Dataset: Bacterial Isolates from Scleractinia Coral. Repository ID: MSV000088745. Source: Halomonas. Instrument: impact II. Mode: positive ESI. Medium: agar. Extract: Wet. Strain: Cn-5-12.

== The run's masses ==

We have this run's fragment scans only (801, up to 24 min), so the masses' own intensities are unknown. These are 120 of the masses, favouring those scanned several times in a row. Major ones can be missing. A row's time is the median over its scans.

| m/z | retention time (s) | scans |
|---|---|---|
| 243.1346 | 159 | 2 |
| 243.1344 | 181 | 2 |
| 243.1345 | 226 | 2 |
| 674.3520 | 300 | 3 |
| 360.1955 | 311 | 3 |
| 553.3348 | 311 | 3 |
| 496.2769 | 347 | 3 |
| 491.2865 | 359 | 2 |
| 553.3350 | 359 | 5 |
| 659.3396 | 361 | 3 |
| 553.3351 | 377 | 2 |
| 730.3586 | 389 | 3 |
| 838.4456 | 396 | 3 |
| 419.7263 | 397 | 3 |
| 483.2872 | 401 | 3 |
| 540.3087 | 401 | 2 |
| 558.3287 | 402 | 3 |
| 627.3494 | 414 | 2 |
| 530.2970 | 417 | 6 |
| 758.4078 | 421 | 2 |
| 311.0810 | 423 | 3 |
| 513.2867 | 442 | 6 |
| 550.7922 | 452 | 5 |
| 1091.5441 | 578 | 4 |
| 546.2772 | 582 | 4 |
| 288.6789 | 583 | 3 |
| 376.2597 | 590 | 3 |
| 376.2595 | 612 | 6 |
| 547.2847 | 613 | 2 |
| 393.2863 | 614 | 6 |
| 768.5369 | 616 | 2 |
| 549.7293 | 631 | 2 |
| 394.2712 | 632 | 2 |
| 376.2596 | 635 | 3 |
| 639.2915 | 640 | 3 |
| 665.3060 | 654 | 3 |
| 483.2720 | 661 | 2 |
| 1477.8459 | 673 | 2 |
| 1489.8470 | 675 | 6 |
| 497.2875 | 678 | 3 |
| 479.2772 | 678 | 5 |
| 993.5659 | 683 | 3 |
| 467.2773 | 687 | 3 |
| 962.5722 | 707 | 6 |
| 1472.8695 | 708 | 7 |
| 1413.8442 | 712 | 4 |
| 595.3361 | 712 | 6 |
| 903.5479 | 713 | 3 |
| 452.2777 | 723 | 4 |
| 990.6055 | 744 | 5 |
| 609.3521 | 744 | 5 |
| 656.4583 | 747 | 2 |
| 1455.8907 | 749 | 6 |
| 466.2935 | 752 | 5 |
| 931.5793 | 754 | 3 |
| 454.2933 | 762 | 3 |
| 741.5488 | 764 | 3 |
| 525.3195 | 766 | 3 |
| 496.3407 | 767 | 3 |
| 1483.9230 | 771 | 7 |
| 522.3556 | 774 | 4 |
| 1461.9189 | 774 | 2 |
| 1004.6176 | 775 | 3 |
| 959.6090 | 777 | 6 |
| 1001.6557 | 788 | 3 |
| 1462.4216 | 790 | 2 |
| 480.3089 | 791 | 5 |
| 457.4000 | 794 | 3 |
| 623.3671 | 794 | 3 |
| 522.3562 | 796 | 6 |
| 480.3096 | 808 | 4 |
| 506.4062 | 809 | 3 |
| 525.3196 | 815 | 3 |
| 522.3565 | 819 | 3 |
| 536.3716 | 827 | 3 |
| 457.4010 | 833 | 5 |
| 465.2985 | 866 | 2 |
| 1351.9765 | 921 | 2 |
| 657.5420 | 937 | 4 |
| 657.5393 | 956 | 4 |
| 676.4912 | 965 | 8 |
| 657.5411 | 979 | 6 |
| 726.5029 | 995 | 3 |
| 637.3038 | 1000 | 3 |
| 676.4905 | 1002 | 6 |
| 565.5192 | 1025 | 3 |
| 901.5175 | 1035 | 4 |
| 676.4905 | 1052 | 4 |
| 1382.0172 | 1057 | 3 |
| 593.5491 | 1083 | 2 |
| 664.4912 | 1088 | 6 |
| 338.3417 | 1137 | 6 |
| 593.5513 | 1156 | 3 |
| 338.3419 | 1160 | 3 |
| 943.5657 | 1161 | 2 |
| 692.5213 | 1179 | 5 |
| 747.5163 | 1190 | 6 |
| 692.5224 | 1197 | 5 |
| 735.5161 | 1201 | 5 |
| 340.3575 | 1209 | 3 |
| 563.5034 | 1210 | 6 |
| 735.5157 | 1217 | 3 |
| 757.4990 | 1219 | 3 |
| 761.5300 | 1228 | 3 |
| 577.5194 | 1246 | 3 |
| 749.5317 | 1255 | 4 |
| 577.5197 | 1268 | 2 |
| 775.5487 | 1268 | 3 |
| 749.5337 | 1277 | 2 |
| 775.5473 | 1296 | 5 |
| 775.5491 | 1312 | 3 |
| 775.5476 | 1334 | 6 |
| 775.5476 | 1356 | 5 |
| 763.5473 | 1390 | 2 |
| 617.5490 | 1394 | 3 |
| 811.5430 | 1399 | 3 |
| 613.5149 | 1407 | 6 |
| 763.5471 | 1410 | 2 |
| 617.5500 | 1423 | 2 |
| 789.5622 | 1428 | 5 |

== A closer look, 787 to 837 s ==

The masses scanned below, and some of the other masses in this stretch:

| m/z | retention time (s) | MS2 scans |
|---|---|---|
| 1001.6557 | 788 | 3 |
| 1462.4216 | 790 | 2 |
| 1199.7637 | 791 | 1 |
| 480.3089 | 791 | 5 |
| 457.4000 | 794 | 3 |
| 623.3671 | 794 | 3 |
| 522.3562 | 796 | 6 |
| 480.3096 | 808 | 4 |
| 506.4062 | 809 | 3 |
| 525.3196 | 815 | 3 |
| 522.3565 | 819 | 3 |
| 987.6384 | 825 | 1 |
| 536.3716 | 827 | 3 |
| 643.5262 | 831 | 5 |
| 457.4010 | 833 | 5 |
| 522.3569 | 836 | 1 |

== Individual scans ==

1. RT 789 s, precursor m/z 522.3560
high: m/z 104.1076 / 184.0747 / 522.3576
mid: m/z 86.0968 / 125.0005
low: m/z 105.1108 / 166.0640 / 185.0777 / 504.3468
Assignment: Fragment formulas: 125.0005 C2H6O4P+, 104.1076 C5H14NO+, 86.0968 C5H12N+. LPC 18:1, C26H52NO7P, [M+H]+; lysophosphatidylcholine by its class-specific fragments. The chain is known only by its carbons and double bonds.

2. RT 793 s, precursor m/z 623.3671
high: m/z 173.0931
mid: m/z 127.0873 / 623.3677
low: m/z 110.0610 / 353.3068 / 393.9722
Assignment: Fragment formulas: 173.0931 C7H13N2O3+, 127.0873 C6H11N2O+, 110.0610 C6H8NO+. Best ion formula, uncertain: C29H56N2O10P+.

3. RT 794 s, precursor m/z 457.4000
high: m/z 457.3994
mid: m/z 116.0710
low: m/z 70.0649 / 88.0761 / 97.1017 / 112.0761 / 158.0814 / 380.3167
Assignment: Tentative formulas, best first: C26H53N2O4+, score 0.76. If right, neutral C26H52N2O4, [M+H]+. Under C26H53N2O4+: assigned ions: 116.0710 C5H10NO2+, 70.0649 C4H8N+. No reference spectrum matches.

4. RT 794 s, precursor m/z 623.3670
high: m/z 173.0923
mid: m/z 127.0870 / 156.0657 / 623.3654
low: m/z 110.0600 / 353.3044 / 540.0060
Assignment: Best ion formula, uncertain: C29H56N2O10P+.

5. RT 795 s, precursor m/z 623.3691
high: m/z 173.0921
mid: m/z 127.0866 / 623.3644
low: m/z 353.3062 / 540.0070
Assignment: Peaks explained: 173.0921 C7H13N2O3+, 127.0866 C6H11N2O+. Best ion formula, uncertain: C29H56N2O10P+.

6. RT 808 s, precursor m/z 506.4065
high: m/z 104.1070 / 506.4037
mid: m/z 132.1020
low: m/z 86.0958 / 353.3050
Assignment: By mass alone: 132.1020 C6H14NO2+, 104.1070 C5H14NO+. Possible markers: 104.1070 (choline). Tentative formulas, best first: C27H56NO7+, score 0.17. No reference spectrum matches.

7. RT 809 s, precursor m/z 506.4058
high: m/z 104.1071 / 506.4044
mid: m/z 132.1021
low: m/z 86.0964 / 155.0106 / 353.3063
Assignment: By mass alone: 132.1021 C6H14NO2+, 104.1071 C5H14NO+. Possible markers: 104.1071 (choline). Tentative formulas, best first: C27H56NO7+, score 0.80. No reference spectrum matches.

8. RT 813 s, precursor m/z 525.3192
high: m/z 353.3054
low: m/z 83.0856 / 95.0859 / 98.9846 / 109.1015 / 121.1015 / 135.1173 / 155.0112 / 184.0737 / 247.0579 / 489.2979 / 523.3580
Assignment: Assigned product ions: 489.2979 C25H46O7P+, 353.3054 C22H41O3+, 155.0112 C3H8O5P+, 98.9846 H4O4P+. A weak lead: LPG 19:1, C25H49O9P, [M+H]+.

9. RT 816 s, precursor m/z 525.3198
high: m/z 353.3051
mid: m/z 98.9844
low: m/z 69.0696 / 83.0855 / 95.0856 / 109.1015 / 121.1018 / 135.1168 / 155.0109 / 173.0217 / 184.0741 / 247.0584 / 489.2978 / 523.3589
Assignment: Assigned ions: 353.3051 C22H41O3+, 98.9844 H4O4P+. A weak lead: LPG 19:1, C25H49O9P, [M+H]+.

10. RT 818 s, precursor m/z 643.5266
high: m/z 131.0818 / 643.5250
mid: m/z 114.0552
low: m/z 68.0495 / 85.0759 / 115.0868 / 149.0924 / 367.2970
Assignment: Tentative formulas, best first: C36H71N2O7+, score 0.83. Under C36H71N2O7+: fragment formulas: 367.2970 C21H39N2O3+, 149.0924 C5H13N2O3+, 131.0818 C5H11N2O2+, 114.0552 C5H8NO2+, 85.0759 C4H9N2+, 68.0495 C4H6N+. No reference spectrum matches.

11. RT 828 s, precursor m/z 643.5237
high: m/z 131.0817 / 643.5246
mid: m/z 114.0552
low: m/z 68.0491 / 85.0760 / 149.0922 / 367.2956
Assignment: By mass alone: 131.0817 C5H11N2O2+, 114.0552 C5H8NO2+, 85.0760 C4H9N2+, 68.0491 C4H6N+. No formula scored well. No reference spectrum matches.

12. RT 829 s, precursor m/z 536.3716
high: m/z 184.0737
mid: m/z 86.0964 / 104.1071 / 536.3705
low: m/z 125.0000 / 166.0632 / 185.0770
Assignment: Peaks explained: 184.0737 C5H15NO4P+, 104.1071 C5H14NO+, 86.0964 C5H12N+. [M+H]+ of LPC 19:1, C27H54NO7P (rule-based lipid annotation). The chain is known only by its carbons and double bonds.

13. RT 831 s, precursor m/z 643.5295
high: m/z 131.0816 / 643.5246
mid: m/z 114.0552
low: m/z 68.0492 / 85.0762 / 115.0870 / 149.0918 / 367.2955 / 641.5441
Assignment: By mass alone: 131.0816 C5H11N2O2+, 114.0552 C5H8NO2+, 85.0762 C4H9N2+, 68.0492 C4H6N+. No formula scored well. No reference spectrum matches.

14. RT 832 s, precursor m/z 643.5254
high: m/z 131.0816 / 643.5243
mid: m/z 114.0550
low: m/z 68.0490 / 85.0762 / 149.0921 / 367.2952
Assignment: Tentative formulas, best first: C36H71N2O7+, score 0.56. Under C36H71N2O7+: peaks explained: 131.0816 C5H11N2O2+, 114.0550 C5H8NO2+. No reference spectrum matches.

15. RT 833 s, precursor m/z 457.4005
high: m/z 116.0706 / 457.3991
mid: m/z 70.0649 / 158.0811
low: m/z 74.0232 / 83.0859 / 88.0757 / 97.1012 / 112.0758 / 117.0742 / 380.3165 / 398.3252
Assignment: Tentative formulas, best first: C26H53N2O4+, score 0.79. If right, neutral C26H52N2O4, [M+H]+. Under C26H53N2O4+: fragments: 158.0811 C7H12NO3+, 116.0706 C5H10NO2+, 112.0758 C6H10NO+, 70.0649 C4H8N+. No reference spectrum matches.

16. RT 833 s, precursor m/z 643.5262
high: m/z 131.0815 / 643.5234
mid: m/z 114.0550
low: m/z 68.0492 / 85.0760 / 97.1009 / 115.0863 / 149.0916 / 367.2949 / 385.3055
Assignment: Tentative formulas, best first: C36H71N2O7+, score 0.79. Under C36H71N2O7+: peaks explained: 367.2949 C21H39N2O3+, 131.0815 C5H11N2O2+, 115.0863 C5H11N2O+, 114.0550 C5H8NO2+, 85.0760 C4H9N2+, 68.0492 C4H6N+. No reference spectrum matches.

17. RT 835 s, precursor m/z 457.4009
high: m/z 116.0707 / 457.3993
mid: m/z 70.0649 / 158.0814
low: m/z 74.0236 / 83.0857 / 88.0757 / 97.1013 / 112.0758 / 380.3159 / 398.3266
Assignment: Tentative formulas, best first: C26H53N2O4+, score 0.79. If right, neutral C26H52N2O4, [M+H]+. Under C26H53N2O4+: fragment formulas: 158.0814 C7H12NO3+, 116.0707 C5H10NO2+, 112.0758 C6H10NO+, 70.0649 C4H8N+. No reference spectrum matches.

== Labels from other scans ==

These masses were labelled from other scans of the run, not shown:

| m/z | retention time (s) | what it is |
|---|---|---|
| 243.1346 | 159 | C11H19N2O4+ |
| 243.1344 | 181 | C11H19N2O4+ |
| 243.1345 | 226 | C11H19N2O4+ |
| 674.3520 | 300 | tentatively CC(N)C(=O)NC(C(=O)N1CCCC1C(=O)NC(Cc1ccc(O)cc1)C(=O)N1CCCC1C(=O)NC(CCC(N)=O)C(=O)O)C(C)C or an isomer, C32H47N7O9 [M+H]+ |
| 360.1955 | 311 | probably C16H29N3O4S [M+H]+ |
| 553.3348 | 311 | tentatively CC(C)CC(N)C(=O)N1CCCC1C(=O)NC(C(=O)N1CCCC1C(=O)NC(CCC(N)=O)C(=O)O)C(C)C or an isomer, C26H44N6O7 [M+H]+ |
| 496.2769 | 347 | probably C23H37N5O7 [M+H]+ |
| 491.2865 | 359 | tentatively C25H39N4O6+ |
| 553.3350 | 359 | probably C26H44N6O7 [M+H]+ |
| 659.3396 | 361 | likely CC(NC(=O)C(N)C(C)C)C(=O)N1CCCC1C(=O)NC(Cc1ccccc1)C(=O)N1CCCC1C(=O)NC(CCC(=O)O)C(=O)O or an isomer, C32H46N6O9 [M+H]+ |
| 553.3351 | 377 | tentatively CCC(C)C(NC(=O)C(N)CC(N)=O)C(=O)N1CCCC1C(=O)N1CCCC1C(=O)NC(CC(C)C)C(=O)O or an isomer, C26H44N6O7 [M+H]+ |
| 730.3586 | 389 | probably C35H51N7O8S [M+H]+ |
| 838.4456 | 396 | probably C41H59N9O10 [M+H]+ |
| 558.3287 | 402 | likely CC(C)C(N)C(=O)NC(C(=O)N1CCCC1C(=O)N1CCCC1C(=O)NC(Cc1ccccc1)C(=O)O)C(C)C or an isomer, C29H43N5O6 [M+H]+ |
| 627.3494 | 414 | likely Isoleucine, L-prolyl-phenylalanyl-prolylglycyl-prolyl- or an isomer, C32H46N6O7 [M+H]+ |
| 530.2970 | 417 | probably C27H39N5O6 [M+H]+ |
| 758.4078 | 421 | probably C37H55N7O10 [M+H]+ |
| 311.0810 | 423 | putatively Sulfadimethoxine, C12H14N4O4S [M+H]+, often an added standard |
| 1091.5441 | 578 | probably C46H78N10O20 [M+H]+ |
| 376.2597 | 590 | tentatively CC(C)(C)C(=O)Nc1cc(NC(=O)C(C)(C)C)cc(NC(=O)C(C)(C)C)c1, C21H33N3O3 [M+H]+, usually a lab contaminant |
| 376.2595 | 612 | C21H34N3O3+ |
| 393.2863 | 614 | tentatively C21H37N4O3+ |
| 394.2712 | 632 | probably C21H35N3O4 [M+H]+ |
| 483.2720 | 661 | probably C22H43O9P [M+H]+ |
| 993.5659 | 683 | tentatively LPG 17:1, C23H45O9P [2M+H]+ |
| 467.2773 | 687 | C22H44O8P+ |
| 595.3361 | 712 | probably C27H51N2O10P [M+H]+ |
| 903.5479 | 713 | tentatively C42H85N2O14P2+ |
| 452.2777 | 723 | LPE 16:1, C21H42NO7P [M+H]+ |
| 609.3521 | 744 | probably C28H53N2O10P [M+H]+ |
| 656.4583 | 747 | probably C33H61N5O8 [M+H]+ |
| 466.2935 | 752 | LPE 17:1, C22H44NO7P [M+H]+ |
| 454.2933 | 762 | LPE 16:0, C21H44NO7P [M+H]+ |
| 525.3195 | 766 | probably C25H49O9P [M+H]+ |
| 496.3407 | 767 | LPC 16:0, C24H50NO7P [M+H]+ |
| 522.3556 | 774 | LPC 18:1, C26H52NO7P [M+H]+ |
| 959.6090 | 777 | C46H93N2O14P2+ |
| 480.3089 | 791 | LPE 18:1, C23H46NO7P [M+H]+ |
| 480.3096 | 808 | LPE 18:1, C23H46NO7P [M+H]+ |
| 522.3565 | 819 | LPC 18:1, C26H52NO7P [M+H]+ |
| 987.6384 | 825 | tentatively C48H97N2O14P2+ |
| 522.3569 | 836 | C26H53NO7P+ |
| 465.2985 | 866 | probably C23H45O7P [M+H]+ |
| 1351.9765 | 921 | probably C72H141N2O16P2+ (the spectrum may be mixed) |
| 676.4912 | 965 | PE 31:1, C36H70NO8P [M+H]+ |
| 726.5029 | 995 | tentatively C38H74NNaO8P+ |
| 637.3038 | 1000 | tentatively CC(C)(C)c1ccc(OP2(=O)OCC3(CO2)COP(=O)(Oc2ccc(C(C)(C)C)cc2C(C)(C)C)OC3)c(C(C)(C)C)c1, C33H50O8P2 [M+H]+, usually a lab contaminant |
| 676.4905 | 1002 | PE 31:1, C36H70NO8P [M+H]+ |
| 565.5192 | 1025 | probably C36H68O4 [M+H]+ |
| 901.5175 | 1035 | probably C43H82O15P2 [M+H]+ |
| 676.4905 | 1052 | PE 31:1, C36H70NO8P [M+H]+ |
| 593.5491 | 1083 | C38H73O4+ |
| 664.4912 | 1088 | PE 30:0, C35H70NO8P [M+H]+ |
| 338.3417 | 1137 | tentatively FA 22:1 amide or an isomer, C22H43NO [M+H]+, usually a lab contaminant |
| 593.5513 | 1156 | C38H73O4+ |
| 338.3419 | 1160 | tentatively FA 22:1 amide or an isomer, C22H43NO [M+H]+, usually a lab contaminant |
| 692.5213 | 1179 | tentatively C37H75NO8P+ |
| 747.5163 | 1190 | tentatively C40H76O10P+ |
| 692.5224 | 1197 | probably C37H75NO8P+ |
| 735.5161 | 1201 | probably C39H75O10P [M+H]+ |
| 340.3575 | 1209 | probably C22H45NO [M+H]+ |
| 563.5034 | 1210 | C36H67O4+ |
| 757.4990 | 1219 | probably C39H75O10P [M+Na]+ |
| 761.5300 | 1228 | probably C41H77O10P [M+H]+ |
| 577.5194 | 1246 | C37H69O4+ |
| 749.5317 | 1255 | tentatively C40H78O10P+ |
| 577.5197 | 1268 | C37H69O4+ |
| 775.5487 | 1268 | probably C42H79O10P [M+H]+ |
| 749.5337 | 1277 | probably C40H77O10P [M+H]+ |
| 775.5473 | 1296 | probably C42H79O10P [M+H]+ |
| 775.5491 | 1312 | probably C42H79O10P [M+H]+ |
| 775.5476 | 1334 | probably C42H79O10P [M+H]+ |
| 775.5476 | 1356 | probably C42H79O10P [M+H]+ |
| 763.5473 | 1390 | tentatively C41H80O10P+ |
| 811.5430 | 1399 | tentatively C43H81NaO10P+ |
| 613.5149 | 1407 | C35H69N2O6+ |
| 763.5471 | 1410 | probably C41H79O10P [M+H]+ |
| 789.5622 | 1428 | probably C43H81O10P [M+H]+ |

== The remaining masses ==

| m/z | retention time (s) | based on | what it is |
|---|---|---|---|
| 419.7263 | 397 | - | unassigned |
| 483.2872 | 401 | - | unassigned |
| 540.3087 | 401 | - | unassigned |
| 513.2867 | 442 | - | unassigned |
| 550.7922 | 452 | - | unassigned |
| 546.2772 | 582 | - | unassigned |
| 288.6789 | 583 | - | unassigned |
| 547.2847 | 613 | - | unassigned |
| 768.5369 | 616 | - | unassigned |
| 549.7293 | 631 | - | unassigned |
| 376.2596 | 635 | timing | probably [M+H-H2O]+ of the molecule that gives 394.2712 (C21H35N3O4) |
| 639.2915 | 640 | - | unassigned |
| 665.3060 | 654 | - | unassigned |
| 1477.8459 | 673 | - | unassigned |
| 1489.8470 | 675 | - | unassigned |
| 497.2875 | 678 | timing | probably [M+H]+ of the molecule that gives 993.5659 (tentatively LPG 17:1) |
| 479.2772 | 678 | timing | probably [M+H-H2O]+ of the molecule that gives 993.5659 (tentatively LPG 17:1) |
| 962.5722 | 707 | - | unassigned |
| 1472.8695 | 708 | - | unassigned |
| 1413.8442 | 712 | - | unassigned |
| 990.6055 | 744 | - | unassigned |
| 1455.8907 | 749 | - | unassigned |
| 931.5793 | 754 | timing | probably [2M+H]+ of the molecule that gives 466.2935 (LPE 17:1) |
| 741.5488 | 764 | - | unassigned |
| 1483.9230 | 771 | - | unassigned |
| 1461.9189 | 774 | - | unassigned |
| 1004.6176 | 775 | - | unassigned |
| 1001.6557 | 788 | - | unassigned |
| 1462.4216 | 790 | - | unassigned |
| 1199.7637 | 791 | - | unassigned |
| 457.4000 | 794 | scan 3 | unassigned |
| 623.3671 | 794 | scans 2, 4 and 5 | tentatively C29H56N2O10P+ |
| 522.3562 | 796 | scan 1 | LPC 18:1, C26H52NO7P [M+H]+ |
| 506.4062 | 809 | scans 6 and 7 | unassigned |
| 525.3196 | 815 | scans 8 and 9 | tentatively LPG 19:1, C25H49O9P [M+H]+ |
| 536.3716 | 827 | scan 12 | LPC 19:1, C27H54NO7P [M+H]+ |
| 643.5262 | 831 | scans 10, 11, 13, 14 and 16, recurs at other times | unassigned (perhaps background, or a peak's tail) |
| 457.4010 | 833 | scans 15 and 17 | unassigned |
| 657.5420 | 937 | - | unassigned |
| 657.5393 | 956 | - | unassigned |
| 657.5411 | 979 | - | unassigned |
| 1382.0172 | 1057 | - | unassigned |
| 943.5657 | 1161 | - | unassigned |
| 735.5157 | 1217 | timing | probably [M+H]+ of the molecule that gives 757.4990 (C39H75O10P) |
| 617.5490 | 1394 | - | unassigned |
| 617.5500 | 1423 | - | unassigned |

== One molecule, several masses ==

- At 632 s, 2 masses probably come from one molecule, C21H35N3O4: 394.2712 [M+H]+ and 376.2596 [M+H-H2O]+.
- At 683 s, 3 masses probably come from one molecule, tentatively LPG 17:1 (C23H45O9P): 993.5659 [2M+H]+, 497.2875 [M+H]+ and 479.2772 [M+H-H2O]+.
- At 752 s, 2 masses probably come from one molecule, LPE 17:1 (C22H44NO7P): 466.2935 [M+H]+ and 931.5793 [2M+H]+.
- At 1219 s, 2 masses probably come from one molecule, C39H75O10P: 757.4990 [M+Na]+ and 735.5157 [M+H]+.